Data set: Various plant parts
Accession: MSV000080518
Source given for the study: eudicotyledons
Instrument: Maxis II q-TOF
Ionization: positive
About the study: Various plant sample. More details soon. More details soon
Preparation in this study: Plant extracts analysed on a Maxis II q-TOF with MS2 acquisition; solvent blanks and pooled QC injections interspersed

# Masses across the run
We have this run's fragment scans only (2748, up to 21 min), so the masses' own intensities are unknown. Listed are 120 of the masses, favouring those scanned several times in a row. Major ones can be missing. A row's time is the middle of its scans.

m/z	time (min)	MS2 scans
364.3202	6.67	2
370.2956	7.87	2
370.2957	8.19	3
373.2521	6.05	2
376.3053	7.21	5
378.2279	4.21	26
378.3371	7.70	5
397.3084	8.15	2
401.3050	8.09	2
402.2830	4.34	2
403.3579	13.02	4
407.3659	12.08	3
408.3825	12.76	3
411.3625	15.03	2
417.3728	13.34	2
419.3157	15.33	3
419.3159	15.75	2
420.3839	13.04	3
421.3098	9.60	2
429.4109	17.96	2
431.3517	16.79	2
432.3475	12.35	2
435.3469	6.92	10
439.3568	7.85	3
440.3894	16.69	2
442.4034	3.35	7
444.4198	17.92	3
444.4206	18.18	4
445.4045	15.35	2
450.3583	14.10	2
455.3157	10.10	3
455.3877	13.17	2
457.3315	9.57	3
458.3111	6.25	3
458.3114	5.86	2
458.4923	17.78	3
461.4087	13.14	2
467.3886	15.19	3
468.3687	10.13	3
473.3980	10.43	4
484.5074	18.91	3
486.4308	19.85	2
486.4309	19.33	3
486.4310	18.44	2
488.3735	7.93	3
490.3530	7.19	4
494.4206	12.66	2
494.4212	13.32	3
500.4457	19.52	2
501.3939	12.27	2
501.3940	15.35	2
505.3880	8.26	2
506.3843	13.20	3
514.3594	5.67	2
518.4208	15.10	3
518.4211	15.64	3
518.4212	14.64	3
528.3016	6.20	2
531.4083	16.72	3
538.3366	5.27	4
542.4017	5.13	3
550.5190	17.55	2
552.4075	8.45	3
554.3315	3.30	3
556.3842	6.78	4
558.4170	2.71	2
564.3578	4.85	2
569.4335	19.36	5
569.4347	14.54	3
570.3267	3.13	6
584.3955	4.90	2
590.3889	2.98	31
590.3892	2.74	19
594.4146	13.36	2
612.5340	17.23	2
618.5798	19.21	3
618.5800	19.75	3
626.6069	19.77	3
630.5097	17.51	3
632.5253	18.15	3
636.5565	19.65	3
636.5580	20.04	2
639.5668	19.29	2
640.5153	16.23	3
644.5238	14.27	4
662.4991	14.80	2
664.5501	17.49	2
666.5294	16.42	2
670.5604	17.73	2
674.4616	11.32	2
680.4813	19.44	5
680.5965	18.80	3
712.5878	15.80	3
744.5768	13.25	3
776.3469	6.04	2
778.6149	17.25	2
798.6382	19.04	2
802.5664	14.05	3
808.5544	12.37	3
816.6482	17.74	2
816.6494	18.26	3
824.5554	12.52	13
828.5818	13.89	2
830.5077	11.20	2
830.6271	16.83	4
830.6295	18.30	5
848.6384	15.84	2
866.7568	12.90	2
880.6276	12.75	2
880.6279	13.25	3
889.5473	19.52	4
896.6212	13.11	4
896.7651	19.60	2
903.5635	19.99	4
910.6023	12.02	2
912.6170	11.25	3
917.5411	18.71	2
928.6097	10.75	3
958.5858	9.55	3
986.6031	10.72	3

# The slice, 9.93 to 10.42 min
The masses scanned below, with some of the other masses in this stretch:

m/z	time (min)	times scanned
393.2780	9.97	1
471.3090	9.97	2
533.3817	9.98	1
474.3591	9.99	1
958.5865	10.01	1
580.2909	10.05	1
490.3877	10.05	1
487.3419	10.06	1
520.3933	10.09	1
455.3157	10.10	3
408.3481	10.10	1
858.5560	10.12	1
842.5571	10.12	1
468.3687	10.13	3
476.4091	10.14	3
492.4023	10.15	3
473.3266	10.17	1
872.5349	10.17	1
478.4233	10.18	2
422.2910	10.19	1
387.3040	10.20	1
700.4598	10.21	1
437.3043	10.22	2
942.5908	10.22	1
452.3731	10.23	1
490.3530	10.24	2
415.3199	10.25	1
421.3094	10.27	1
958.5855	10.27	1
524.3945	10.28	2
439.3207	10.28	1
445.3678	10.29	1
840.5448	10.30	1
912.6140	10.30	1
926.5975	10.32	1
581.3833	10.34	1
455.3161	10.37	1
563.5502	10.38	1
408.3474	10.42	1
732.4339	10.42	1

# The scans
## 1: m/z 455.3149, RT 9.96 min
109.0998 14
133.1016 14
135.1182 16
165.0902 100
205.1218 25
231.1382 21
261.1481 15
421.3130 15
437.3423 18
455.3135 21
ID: The ion is C29H43O4+.
Possible structures (probability):
- 0.09 13'-carboxy-alpha-tocotrienol, CC(=CCCC(C)=CCCC1(C)CCc2c(C)c(O)c(C)c(C)c2O1)CCC=C(C)C(=O)O as [M+H]+
- 0.03 COc1cc(C)c(OC)c(CC=C(C)CC(=O)C=C(C)CCC=C(C)CCC(O)C(C)(C)O)c1 as [M+H-H2O]+
- 0.88 other
Assigned peaks:
- 165.0902 C10H13O2+
- 205.1218 C13H17O2+
- 231.1382 C15H19O2+
- 261.1481 C16H21O3+
- 455.3135 precursor

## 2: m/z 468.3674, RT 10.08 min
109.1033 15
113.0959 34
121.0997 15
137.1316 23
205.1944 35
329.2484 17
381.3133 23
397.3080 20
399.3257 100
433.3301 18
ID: Ion C27H50NO5+, likely [M+NH4]+ of C27H46O5; structure open.

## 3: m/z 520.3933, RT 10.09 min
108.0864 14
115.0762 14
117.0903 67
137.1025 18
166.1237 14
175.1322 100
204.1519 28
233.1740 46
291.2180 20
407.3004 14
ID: Formula candidates: C26H54N3O7+, score 0.16.

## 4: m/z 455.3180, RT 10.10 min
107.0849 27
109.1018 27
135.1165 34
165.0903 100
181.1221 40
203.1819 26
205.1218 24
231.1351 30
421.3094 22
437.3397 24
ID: By mass alone: 109.1018 C8H13+, 107.0849 C8H11+.

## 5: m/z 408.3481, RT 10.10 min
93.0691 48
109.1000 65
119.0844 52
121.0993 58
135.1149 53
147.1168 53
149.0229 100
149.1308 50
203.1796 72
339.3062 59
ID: Unassigned.

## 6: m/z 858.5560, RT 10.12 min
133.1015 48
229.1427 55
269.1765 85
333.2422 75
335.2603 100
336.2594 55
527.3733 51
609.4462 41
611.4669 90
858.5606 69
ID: Unassigned.

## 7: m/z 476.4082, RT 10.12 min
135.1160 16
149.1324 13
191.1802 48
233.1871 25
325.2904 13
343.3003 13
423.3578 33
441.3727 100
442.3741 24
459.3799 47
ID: Ion C30H54NO3+, likely [M+NH4]+ of C30H50O3; structure open. A better scan would help confirm this.
Assigned peaks:
- 191.1802 C14H23+
- 343.3003 C24H39O+
- 441.3727 C30H49O2+

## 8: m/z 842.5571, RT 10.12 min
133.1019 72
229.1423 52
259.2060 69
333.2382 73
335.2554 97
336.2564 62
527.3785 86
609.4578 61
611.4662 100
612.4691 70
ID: No confident match or formula.

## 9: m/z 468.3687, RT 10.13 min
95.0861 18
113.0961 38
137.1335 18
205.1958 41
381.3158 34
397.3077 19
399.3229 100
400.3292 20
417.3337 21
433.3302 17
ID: Ion C27H50NO5+, likely [M+NH4]+ of C27H46O5; structure open.

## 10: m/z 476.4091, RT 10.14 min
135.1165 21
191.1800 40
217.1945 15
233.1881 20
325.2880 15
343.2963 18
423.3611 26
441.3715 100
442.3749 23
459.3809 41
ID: Ion C30H54NO3+, likely [M+NH4]+ of C30H50O3; structure open.
Assigned peaks:
- 191.1800 C14H23+
- 217.1945 C16H25+
- 423.3611 C30H47O+
- 441.3715 C30H49O2+

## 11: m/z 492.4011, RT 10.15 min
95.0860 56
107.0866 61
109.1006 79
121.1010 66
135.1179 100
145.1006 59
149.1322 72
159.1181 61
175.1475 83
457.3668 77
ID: The ion is C30H54NO4+.

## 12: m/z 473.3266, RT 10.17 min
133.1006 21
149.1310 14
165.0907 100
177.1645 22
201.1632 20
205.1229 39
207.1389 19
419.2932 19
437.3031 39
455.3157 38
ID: Ion C29H45O5+, likely [M+H]+ of C29H44O5; structure open.
Possible structures for C29H44O5 [M+H]+ (probability):
- 0.08 COc1cc(C)c(OC)c(CC=C(C)CC(=O)CC2(C)CCCC2(C)C(=O)CCC(C)(C)O)c1
- 0.04 COc1cc(C)c(OC)c(CC=C(C)CC(O)CC2(C)CC3C(O)C4OC4CC2(C)C3(C)C)c1
- 0.88 other
Assigned peaks:
- 165.0907 C10H13O2+
- 177.1645 C13H21+
- 201.1632 C15H21+
- 205.1229 C13H17O2+
- 419.2932 C29H39O2+
- 437.3031 C29H41O3+
- 455.3157 C29H43O4+

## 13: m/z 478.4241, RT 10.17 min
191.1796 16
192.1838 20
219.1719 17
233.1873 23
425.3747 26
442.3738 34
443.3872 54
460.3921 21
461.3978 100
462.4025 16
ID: Ion C30H56NO3+, likely [M+NH4]+ of C30H52O3; structure open. A better scan would help confirm this.
Possible structures for C30H52O3 [M+NH4]+ (probability):
- 0.19 Cabraleadiol, CC(C)(O)C1CCC(C)(C2CCC3(C)C2CCC2C4(C)CCC(O)C(C)(C)C4CCC23C)O1
- 0.03 C=C(CCC(O)C(C)(C)O)C1CCC2(C)C1CCC1C3(C)CCC(O)C(C)(C)C3CCC12C
- 0.78 other
Assigned peaks:
- 191.1796 C14H23+
- 443.3872 C30H51O2+
- 460.3921 C30H52O3+•
- 461.3978 C30H53O3+

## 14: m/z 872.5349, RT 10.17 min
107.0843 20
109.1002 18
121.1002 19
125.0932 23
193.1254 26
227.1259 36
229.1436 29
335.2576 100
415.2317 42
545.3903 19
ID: Best ion formula, uncertain: C45H78NO15+.
Assigned peaks:
- 109.1002 C8H13+
- 229.1436 C12H21O4+
- 335.2576 C21H35O3+
- 415.2317 C21H35O8+

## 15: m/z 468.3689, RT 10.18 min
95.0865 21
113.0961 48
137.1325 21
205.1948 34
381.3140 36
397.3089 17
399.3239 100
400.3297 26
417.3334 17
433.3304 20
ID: Ion C27H50NO5+, likely [M+NH4]+ of C27H46O5; structure open.

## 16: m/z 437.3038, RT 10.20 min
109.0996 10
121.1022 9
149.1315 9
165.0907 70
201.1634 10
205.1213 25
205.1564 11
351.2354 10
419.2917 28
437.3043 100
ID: Elutes with scan 12, and together they fit one molecule, C29H44O5, as [M+H]+ there and [M+H-2H2O]+ here. So this ion is probably C29H41O3+.
Assigned peaks:
- 165.0907 C10H13O2+
- 201.1634 C15H21+
- 205.1213 C13H17O2+
- 437.3043 precursor

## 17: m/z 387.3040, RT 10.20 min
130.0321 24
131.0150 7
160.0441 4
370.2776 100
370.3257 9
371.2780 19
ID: Best ion formula, uncertain: C21H43N2O2S+.
Assigned peaks:
- 130.0321 C5H8NOS+
- 370.2776 C21H40NO2S+

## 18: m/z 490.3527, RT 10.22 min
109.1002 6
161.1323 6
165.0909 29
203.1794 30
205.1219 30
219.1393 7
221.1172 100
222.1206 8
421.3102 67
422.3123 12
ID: Ion C29H48NO5+, likely [M+NH4]+ of C29H44O5; structure open.
Assigned peaks:
- 109.1002 C8H13+
- 165.0909 C10H13O2+
- 205.1219 C13H17O2+
- 221.1172 C13H17O3+

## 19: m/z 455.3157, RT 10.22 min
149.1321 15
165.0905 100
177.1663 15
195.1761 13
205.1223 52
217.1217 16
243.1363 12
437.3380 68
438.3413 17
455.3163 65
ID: Appears at about the same time as scan 12, and together they fit one molecule, C29H44O5, as [M+H]+ there and [M+H-H2O]+ here. The ion is then C29H43O4+.
Possible structures (probability):
- 0.28 13'-carboxy-alpha-tocotrienol, CC(=CCCC(C)=CCCC1(C)CCc2c(C)c(O)c(C)c(C)c2O1)CCC=C(C)C(=O)O as [M+H]+
- 0.06 COc1cc(C)c(OC)c(CC=C(C)CC(=O)CC2(C)CCCC2(C)C(=O)CCC(C)(C)O)c1 as [M+H-H2O]+
- 0.66 other
Assigned peaks:
- 165.0905 C10H13O2+
- 205.1223 C13H17O2+
- 217.1217 C14H17O2+
- 455.3163 precursor

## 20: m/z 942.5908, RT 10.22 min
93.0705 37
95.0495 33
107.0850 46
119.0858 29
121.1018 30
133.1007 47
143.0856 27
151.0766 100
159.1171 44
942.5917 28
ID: By mass alone: 143.0856 C11H11+, 119.0858 C9H11+, 107.0850 C8H11+, 95.0495 C6H7O+, 93.0705 C7H9+.

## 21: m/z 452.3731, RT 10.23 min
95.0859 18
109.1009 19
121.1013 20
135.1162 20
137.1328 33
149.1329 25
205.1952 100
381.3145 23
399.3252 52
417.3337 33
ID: Ion C27H50NO4+, likely [M+NH4]+ of C27H46O4; structure open.
Assigned peaks:
- 95.0859 C7H11+
- 109.1009 C8H13+
- 137.1328 C10H17+
- 205.1952 C15H25+
- 381.3145 C27H41O+
- 399.3252 C27H43O2+

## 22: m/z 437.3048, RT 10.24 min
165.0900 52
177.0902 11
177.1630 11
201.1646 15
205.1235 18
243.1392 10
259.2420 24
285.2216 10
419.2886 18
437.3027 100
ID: Appears at about the same time as scan 12, and the two masses fit one molecule, C29H44O5, as [M+H]+ there and [M+H-2H2O]+ here. So this ion is probably C29H41O3+.

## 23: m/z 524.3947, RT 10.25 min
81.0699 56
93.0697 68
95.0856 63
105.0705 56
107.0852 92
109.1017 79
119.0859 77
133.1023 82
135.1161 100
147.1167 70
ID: The ion is C30H54NO6+.
Assigned peaks:
- 81.0699 C6H9+
- 93.0697 C7H9+
- 95.0856 C7H11+
- 105.0705 C8H9+
- 107.0852 C8H11+
- 109.1017 C8H13+
- 119.0859 C9H11+

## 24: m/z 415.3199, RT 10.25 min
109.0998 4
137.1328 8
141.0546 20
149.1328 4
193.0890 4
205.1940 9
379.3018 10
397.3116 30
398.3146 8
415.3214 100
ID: The ion is C27H43O3+.
Assigned peaks:
- 137.1328 C10H17+
- 141.0546 C7H9O3+
- 205.1940 C15H25+
- 397.3116 C27H41O2+
- 415.3214 precursor

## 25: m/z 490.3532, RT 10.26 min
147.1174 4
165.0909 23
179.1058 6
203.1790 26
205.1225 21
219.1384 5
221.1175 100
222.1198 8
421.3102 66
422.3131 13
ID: Ion C29H48NO5+, likely [M+NH4]+ of C29H44O5; structure open.
Assigned peaks:
- 165.0909 C10H13O2+
- 179.1058 C11H15O2+
- 205.1225 C13H17O2+
- 219.1384 C14H19O2+
- 221.1175 C13H17O3+

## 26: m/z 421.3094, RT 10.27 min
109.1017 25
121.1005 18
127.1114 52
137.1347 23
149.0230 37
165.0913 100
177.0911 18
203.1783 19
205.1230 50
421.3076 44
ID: Best ion formula, uncertain: C29H41O2+.
Possible structures for C29H40O2 [M+H]+ (probability):
- 0.20 CC(C)=CCCC(C)=CC=CC(C)=CC=CC1(C)CCc2c(C)c(O)c(C)c(C)c2O1
- 0.80 other
Assigned peaks:
- 109.1017 C8H13+
- 127.1114 C8H15O+
- 165.0913 C10H13O2+
- 177.0911 C11H13O2+
- 205.1230 C13H17O2+
- 421.3076 precursor

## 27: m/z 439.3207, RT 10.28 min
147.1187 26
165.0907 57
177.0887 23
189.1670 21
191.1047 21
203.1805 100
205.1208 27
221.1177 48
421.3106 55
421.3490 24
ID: The ion is C29H43O3+.

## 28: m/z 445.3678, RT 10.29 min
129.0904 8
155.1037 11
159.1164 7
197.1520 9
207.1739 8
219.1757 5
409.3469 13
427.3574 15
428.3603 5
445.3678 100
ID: The ion is C29H49O3+.
Assigned peaks:
- 129.0904 C7H13O2+
- 207.1739 C14H23O+
- 409.3469 C29H45O+
- 427.3574 C29H47O2+
- 445.3678 precursor

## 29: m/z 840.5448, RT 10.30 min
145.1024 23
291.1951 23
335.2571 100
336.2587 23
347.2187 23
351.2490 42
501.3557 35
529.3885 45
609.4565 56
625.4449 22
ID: Not annotated.

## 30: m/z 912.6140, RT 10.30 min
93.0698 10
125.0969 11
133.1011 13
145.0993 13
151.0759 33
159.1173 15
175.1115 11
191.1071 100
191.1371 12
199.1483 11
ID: By mass alone: 151.0759 C9H11O2+, 93.0698 C7H9+.

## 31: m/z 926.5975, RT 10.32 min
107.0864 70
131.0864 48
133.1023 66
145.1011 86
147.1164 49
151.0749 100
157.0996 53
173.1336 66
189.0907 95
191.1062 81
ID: By mass alone: 145.1011 C11H13+.

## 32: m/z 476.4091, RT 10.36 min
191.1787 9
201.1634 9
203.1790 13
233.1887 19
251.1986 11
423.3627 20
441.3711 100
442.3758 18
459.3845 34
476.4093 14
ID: The ion is C30H54NO3+.
Assigned peaks:
- 191.1787 C14H23+
- 201.1634 C15H21+
- 423.3627 C30H47O+
- 441.3711 C30H49O2+
- 459.3845 C30H51O3+
- 476.4093 precursor

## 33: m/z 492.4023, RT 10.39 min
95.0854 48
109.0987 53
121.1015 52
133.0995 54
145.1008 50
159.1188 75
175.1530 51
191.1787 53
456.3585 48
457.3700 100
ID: The ion is C30H54NO4+. A better scan would help confirm this.

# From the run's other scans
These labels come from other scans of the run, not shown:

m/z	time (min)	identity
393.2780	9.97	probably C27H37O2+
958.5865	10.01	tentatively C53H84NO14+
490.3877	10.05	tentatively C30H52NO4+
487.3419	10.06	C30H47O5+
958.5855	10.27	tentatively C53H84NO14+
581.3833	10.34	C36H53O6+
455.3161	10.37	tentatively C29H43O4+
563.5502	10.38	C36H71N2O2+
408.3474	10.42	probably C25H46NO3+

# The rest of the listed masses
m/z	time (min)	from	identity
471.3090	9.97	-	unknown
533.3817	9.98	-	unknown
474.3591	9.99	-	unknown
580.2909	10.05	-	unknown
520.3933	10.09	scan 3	unknown
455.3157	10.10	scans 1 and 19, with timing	probably [M+H-H2O]+ of the molecule that gives 473.3266 (C29H44O5)
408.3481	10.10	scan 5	unknown
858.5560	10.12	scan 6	unknown
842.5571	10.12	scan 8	unknown
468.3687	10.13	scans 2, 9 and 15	probably C27H46O5 [M+NH4]+
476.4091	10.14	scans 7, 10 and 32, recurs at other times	probably C30H50O3 [M+NH4]+ (perhaps background, or a peak's tail)
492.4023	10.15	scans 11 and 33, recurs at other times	probably C30H54NO4+ (perhaps background, or a peak's tail)
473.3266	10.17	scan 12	probably C29H44O5 [M+H]+
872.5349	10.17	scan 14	tentatively C45H78NO15+
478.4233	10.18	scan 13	probably C30H52O3 [M+NH4]+
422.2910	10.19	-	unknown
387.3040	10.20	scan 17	tentatively C21H43N2O2S+
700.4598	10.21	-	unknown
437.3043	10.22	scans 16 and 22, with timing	probably [M+H-2H2O]+ of the molecule that gives 473.3266 (C29H44O5)
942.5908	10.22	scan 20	unknown
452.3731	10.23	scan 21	probably C27H46O4 [M+NH4]+
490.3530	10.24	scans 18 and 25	probably C29H44O5 [M+NH4]+
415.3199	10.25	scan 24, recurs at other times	C27H43O3+ (perhaps background, or a peak's tail)
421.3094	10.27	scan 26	tentatively C29H41O2+
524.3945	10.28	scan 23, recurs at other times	C30H54NO6+ (perhaps background, or a peak's tail)
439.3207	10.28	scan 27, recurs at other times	probably C29H43O3+ (perhaps background, or a peak's tail)
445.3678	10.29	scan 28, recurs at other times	C29H49O3+ (perhaps background, or a peak's tail)
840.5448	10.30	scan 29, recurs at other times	unknown (perhaps background, or a peak's tail)
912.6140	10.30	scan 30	unknown
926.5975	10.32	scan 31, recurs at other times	unknown (perhaps background, or a peak's tail)
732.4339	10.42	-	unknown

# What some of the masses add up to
- At 10.17 min, 3 masses probably come from one molecule, C29H44O5: 473.3266 [M+H]+, 455.3157 [M+H-H2O]+ and 437.3043 [M+H-2H2O]+.